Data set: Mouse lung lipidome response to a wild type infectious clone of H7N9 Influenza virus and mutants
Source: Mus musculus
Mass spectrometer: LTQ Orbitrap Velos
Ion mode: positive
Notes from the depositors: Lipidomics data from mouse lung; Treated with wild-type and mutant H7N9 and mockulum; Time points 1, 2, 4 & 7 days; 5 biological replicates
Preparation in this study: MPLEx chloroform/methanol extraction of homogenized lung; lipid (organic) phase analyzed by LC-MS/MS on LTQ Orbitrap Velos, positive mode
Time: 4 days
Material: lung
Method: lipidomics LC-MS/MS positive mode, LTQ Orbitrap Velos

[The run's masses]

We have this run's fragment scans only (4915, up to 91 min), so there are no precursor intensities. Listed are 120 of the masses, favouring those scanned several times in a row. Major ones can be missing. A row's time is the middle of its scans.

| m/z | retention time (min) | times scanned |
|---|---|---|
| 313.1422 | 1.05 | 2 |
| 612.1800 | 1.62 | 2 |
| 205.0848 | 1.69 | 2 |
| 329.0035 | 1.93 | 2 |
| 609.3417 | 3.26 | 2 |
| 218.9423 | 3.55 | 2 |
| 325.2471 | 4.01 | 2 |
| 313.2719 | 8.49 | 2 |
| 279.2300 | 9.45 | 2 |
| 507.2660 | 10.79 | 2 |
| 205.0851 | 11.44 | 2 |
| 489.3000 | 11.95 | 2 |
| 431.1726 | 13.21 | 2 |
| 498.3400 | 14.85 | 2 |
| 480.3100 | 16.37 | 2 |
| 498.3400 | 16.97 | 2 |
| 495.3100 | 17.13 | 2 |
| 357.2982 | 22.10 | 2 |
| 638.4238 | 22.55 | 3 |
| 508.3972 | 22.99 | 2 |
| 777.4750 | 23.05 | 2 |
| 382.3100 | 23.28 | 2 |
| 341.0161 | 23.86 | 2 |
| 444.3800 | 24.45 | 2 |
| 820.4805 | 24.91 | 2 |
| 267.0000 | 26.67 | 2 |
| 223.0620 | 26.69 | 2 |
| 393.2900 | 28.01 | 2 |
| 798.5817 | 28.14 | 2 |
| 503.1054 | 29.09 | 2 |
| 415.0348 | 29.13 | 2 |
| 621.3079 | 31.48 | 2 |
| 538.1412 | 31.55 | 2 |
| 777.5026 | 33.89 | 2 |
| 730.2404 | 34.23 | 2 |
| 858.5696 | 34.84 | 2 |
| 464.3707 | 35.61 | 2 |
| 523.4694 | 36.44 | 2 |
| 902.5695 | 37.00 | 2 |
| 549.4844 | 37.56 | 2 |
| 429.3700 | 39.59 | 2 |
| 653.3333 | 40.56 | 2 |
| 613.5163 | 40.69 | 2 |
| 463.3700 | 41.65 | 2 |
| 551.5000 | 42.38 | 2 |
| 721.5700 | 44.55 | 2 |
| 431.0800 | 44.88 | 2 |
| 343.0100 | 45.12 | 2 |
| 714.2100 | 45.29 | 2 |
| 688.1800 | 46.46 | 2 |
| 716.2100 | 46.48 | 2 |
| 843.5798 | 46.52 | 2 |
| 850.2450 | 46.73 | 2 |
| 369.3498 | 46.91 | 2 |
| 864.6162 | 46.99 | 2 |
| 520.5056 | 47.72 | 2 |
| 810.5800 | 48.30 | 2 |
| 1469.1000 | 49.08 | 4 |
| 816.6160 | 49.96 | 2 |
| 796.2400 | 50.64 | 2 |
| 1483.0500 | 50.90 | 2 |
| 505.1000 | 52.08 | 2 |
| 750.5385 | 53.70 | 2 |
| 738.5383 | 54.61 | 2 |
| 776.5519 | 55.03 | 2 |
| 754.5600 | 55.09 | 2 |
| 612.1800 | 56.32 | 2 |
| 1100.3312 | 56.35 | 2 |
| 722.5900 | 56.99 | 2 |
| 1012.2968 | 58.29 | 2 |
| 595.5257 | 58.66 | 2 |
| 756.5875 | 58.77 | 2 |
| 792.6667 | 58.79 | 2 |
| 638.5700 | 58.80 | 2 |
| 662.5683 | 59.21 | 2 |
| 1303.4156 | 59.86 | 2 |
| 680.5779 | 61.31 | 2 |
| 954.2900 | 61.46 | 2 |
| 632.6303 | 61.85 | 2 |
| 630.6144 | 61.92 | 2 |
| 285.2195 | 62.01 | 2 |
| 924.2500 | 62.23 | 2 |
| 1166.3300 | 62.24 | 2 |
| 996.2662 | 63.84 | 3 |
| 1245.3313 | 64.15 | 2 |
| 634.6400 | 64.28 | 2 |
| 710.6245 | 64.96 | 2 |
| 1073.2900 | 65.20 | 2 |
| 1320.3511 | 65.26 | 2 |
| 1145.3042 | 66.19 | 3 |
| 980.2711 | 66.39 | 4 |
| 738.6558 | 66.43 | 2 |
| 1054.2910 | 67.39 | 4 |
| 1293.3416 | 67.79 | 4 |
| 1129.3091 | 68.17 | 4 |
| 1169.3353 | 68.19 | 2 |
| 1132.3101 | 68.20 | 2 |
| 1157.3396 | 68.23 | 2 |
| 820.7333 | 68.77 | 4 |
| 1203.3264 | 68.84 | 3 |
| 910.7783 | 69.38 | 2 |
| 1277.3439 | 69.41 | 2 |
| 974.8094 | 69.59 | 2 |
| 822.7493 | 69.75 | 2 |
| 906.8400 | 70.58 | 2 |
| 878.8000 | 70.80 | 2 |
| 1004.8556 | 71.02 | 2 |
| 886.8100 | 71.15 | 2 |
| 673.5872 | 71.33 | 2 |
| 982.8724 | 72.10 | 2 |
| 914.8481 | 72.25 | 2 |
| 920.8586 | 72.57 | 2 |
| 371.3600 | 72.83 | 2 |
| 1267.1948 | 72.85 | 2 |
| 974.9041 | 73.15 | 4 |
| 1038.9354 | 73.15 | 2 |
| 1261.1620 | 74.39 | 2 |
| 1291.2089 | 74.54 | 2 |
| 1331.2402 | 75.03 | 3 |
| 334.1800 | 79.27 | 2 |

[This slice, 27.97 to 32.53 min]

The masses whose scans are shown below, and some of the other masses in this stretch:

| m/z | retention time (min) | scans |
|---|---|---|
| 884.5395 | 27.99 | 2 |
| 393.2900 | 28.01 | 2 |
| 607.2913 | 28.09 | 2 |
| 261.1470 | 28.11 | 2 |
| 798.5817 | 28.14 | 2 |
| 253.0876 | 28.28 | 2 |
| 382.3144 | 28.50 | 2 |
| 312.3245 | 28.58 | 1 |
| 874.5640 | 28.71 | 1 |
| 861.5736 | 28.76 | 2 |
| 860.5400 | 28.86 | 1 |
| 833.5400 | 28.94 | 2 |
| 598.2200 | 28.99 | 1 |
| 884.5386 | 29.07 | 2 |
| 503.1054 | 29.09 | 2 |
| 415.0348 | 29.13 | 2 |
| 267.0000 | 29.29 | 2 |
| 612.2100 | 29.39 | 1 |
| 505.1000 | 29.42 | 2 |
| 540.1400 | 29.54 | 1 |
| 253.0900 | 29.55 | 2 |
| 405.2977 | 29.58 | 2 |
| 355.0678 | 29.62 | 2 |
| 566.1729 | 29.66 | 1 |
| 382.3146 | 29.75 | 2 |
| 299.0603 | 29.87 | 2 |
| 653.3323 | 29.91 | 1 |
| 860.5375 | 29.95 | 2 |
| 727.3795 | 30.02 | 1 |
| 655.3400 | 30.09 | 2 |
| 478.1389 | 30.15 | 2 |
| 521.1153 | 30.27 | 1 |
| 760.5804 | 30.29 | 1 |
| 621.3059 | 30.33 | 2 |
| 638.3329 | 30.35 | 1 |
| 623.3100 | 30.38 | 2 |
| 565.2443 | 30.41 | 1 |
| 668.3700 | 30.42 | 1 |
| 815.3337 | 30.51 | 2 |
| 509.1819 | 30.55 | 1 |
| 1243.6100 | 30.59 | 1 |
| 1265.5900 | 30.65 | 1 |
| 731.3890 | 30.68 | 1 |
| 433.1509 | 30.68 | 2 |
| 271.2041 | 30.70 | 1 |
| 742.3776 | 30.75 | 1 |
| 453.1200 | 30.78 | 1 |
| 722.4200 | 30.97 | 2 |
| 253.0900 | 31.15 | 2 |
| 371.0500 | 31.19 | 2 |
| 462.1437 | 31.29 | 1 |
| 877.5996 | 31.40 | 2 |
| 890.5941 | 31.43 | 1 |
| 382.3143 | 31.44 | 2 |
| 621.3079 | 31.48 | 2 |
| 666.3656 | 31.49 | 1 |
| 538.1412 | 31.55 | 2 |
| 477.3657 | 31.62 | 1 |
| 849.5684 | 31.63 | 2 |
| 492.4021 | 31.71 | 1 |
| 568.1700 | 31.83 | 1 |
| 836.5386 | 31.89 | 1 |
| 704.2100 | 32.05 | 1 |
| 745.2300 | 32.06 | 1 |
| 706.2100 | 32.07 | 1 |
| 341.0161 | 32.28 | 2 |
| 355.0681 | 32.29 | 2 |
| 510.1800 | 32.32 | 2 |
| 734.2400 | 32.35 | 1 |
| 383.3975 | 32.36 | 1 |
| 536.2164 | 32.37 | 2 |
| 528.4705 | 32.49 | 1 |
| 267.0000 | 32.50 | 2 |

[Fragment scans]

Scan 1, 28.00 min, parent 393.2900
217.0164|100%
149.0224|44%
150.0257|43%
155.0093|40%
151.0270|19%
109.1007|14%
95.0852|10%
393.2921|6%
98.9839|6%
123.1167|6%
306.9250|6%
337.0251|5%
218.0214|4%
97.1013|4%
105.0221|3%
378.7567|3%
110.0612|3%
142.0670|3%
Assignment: Low-mass fragments fit 123.1167 C9H15+, 109.1007 C8H13+, 95.0852 C7H11+.

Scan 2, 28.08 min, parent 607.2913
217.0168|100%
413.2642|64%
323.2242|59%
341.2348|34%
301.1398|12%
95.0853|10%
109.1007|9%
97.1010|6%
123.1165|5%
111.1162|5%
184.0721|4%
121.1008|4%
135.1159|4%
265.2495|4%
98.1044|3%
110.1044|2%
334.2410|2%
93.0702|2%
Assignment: Low-mass fragments fit 123.1165 C9H15+, 109.1007 C8H13+, 97.1010 C7H13+, 95.0853 C7H11+.

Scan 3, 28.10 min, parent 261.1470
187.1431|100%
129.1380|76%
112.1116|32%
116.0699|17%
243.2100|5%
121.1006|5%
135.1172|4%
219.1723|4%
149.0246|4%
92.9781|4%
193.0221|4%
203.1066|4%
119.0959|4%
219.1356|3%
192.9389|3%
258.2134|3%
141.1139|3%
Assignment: Best ion formula, uncertain: C16H21O3+. This ion alone may not settle the call. Some main peaks are unassigned, so the spectrum may be mixed.

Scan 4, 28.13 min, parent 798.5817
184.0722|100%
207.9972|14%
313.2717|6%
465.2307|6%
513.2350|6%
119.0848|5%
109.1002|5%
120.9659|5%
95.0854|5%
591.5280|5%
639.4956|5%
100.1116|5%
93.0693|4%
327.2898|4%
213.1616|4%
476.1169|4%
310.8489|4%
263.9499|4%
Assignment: Low-mass fragments fit 119.0848 C9H11+, 109.1002 C8H13+, 95.0854 C7H11+.

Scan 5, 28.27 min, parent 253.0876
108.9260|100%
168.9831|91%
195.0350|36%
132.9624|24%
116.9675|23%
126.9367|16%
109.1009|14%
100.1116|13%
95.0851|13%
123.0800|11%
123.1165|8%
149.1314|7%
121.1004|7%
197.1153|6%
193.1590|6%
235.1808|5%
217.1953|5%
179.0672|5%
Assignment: Low-mass fragments fit 149.1314 C11H17+, 123.1165 C9H15+, 123.0800 C8H11O+, 121.1004 C9H13+, 109.1009 C8H13+, 95.0851 C7H11+.

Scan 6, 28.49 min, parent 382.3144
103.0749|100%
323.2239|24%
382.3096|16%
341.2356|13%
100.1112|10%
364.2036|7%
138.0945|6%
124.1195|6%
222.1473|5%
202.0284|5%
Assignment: Low-mass fragments fit 103.0749 C5H11O2+, 100.1112 C6H14N+.

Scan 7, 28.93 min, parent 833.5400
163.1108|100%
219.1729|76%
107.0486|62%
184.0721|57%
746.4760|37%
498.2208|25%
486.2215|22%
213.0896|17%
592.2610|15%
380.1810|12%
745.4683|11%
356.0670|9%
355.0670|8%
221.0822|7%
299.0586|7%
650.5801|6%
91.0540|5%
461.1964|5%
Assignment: Low-mass fragments fit 107.0486 C7H7O+, 91.0540 C7H7+.

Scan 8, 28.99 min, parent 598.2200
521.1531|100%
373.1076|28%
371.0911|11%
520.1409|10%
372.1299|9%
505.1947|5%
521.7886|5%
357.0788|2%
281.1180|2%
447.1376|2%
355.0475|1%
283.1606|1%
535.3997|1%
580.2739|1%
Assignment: Tentative formulas, best first: C26H36N3O13+ 0.10.

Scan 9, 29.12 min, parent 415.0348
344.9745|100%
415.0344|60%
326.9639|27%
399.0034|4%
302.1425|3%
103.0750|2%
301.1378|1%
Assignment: Likely inorganic or metal-containing ion.

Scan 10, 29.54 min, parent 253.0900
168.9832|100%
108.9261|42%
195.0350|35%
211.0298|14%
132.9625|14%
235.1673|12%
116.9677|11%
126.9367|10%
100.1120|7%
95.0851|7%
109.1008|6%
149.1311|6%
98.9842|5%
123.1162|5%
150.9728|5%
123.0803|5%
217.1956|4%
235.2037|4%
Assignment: Low-mass fragments fit 123.1162 C9H15+, 109.1008 C8H13+, 95.0851 C7H11+.

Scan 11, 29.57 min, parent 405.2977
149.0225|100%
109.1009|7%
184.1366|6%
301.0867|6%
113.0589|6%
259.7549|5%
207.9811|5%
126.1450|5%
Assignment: Best ion formula, uncertain: C25H41O4+. Class: Benzene and substituted derivatives.
Assigned peaks: 109.1009 = C8H13+; 113.0589 = C6H9O2+; 149.0225 = C8H5O3+

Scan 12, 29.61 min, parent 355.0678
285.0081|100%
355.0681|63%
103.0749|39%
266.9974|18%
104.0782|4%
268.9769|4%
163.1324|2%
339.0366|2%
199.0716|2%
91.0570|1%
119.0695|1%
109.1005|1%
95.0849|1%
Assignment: Likely siloxane background ion.

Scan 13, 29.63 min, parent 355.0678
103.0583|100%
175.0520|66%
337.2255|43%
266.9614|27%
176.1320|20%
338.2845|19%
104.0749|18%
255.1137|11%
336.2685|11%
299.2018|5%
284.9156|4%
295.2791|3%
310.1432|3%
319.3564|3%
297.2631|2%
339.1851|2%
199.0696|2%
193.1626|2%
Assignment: Likely siloxane background ion. This scan alone may not settle the call.

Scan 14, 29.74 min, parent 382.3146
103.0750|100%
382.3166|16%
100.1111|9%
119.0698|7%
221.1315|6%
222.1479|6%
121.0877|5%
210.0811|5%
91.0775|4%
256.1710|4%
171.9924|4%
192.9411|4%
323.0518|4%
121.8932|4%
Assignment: Low-mass fragments fit 119.0698 C5H11O3+, 103.0750 C5H11O2+, 100.1111 C6H14N+.

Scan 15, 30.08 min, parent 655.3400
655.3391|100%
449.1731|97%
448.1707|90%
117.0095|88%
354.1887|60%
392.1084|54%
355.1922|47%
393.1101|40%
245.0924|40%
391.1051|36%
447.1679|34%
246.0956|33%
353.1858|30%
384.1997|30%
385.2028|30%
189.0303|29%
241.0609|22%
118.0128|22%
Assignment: Unknown.

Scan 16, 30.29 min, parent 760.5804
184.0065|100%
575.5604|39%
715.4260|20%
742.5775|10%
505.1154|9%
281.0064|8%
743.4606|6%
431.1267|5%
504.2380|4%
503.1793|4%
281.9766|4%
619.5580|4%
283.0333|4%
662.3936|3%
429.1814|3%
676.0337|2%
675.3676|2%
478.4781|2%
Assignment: Ion formula C42H83NO8P+; adduct and structure open. Class: Glycerophospholipids.

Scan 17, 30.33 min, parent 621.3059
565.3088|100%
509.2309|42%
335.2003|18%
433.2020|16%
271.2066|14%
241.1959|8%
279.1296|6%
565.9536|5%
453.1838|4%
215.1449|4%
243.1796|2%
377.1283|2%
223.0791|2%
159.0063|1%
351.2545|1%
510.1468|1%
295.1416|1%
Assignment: Ion formula C33H51O7P2+; adduct and structure open. This scan alone may not settle the call. Some main peaks are unassigned, so the spectrum may be mixed.

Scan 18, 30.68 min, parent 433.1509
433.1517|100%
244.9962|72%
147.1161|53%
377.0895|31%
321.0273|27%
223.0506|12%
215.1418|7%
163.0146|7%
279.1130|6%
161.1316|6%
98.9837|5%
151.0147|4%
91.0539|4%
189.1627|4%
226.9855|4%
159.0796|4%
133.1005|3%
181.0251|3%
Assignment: Tentative formulas, best first: C19H31O7P2+ 0.26. Precursor loses C4H8 to 377.0895. Low-mass fragments fit 161.1316 C12H17+, 147.1161 C11H15+, 91.0539 C7H7+.

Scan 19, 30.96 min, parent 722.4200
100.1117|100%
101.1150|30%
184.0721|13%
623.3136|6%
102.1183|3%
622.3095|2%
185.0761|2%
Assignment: Tentative formulas, best first: C35H65NO12P+ 0.28. Low-mass fragments fit 100.1117 C6H14N+.

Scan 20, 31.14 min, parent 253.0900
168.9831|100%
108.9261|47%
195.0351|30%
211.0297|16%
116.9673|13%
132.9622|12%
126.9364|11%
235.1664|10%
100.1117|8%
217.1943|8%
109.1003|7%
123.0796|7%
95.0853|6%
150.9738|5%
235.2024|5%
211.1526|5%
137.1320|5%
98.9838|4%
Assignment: Low-mass fragments fit 109.1003 C8H13+, 95.0853 C7H11+.

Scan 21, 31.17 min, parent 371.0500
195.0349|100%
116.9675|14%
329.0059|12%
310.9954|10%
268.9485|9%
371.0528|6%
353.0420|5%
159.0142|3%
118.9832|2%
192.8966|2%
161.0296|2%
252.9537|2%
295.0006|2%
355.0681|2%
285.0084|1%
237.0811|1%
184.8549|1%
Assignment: Likely metal adduct ion. This scan alone may not settle the call.

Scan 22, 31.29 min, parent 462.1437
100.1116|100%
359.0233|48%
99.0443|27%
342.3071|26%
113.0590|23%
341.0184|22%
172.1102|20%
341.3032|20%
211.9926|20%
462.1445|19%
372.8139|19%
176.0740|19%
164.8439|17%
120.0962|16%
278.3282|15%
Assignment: Low-mass fragments fit 100.1116 C6H14N+, 99.0443 C5H7O2+.

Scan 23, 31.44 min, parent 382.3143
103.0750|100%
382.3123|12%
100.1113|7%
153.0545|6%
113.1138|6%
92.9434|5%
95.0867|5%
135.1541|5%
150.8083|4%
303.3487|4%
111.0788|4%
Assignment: Low-mass fragments fit 153.0545 C8H9O3+, 103.0750 C5H11O2+, 100.1113 C6H14N+.

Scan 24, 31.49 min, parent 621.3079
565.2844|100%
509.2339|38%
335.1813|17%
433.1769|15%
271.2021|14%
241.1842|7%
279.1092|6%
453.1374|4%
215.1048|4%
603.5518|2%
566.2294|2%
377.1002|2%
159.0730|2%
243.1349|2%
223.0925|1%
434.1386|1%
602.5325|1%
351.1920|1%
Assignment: C33H51O7P2+; most likely C33H50O7P2 as [M+H]+. No structure assigned. Class: Benzene and substituted derivatives. This scan alone may not settle the call.
Assigned peaks: 215.1048 = C14H15O2+; 509.2339 = C30H39O3P2+; 565.2844 = C30H47O6P2+ loss of C3H4O
Ranked candidates for C33H50O7P2 [M+H]+: CC(C)(C)c1ccc(OP2OCC3(CO2)COP(=O)(Oc2ccc(C(C)(C)C)cc2C(C)(C)C)OC3)c(C(C)(C)C)c1 0.29; CC(C)(C)c1ccc(OP2(=O)OCC3(CO2)COP(=O)(c2ccc(C(C)(C)C)cc2C(C)(C)C)OC3)c(C(C)(C)C)c1 (in silico) 0.03; not listed 0.68

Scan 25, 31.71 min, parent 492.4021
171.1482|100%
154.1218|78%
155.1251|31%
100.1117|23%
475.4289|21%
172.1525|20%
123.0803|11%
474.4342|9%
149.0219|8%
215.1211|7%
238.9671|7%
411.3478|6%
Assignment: Low-mass fragments fit 123.0803 C8H11O+, 100.1117 C6H14N+.

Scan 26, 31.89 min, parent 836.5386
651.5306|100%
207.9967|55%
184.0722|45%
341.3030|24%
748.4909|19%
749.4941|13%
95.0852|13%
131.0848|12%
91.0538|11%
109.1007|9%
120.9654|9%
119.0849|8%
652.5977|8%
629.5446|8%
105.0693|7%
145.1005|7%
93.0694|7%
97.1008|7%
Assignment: A weak lead: PS 40:6, C46H78NO10P, [M+H]+.
Assigned peaks: 91.0538 = C7H7+; 93.0694 = C7H9+; 95.0852 = C7H11+; 97.1008 = C7H13+; 105.0693 = C8H9+; 109.1007 = C8H13+; 119.0849 = C9H11+; 131.0848 = C10H11+; 145.1005 = C11H13+; 184.0722 = C5H15NO4P+; 341.3030 = C21H41O3+; 629.5446 = C41H73O4+; 652.5977 = C44H78NO2+; 748.4909 = C42H71NO8P+ loss of C4H8O2

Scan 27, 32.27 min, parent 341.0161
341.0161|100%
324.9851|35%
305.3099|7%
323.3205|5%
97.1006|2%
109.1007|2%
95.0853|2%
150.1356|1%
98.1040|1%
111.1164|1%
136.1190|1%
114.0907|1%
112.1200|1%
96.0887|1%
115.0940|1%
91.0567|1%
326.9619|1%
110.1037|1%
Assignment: Tentative formulas, best first: C14H14ClN2O2S2+ 0.18. Low-mass fragments fit 109.1007 C8H13+, 97.1006 C7H13+.

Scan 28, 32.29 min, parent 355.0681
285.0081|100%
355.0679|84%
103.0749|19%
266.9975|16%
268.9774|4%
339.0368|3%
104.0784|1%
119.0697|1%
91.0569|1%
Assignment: Likely siloxane background ion.

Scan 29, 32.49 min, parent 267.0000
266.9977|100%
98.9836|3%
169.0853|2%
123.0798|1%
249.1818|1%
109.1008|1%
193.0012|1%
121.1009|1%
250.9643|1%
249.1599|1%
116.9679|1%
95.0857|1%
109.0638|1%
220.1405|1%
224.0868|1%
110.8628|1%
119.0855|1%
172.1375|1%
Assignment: Precursor loses C2H2O3 to 193.0012.

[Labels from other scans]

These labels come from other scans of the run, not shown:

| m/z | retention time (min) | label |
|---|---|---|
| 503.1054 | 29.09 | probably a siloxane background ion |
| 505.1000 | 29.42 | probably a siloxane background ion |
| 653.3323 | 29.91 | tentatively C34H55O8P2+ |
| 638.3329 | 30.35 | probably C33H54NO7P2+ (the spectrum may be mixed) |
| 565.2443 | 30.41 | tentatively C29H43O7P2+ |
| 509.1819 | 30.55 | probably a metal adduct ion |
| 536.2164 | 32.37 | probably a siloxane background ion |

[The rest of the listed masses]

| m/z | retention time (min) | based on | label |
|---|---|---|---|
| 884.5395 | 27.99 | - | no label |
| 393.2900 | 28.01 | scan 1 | no label |
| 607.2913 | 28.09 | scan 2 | no label |
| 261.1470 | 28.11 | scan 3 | tentatively C16H21O3+ (the spectrum may be mixed) |
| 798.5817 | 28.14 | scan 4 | no label |
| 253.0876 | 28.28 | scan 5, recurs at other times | no label (perhaps background, or a peak's tail) |
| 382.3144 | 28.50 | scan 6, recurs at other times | no label (perhaps background, or a peak's tail) |
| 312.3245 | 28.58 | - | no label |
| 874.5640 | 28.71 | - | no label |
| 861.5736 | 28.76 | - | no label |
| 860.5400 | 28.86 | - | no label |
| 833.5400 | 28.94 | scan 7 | no label |
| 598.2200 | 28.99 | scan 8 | no label |
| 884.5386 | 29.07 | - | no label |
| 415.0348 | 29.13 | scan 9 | probably an inorganic or metal-containing ion |
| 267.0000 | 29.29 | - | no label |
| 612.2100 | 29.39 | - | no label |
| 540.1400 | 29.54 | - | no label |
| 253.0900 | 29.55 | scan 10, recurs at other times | no label (perhaps background, or a peak's tail) |
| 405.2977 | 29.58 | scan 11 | tentatively C25H41O4+ |
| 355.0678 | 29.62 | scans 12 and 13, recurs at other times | probably a siloxane background ion (perhaps background, or a peak's tail) |
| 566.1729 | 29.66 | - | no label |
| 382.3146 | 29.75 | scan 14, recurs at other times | no label (perhaps background, or a peak's tail) |
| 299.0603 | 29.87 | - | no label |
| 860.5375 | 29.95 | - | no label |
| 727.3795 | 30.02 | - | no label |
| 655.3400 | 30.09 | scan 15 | no label |
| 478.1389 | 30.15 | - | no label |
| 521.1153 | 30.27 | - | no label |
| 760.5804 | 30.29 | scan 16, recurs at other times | C42H83NO8P+ (perhaps background, or a peak's tail) |
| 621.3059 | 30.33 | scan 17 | probably C33H51O7P2+ (the spectrum may be mixed) |
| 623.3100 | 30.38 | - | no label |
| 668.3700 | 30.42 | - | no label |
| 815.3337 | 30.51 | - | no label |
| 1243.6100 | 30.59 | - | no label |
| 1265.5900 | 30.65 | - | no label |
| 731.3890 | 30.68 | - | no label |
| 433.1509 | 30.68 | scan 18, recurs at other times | no label (perhaps background, or a peak's tail) |
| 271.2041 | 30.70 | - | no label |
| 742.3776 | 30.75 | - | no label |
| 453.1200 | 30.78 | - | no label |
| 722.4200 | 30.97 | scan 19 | no label |
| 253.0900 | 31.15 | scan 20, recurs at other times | no label (perhaps background, or a peak's tail) |
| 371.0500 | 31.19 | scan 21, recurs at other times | probably a metal adduct ion (perhaps background, or a peak's tail) |
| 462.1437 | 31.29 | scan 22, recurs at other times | no label (perhaps background, or a peak's tail) |
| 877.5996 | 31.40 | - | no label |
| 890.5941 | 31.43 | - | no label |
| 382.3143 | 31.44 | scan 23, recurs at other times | no label (perhaps background, or a peak's tail) |
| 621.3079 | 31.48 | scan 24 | probably C33H50O7P2 [M+H]+ |
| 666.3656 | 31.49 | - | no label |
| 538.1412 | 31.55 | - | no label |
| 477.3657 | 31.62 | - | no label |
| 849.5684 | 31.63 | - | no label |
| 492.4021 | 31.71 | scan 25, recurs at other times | no label (perhaps background, or a peak's tail) |
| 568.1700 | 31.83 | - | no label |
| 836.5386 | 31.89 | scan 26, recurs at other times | tentatively PS 40:6, C46H78NO10P [M+H]+ (perhaps background, or a peak's tail) |
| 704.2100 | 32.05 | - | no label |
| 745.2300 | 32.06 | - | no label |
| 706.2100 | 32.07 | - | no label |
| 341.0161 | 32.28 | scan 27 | no label |
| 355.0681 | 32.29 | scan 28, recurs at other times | probably a siloxane background ion (perhaps background, or a peak's tail) |
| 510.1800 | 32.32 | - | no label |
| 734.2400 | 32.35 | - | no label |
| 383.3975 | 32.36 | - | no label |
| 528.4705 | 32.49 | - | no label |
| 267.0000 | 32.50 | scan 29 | no label |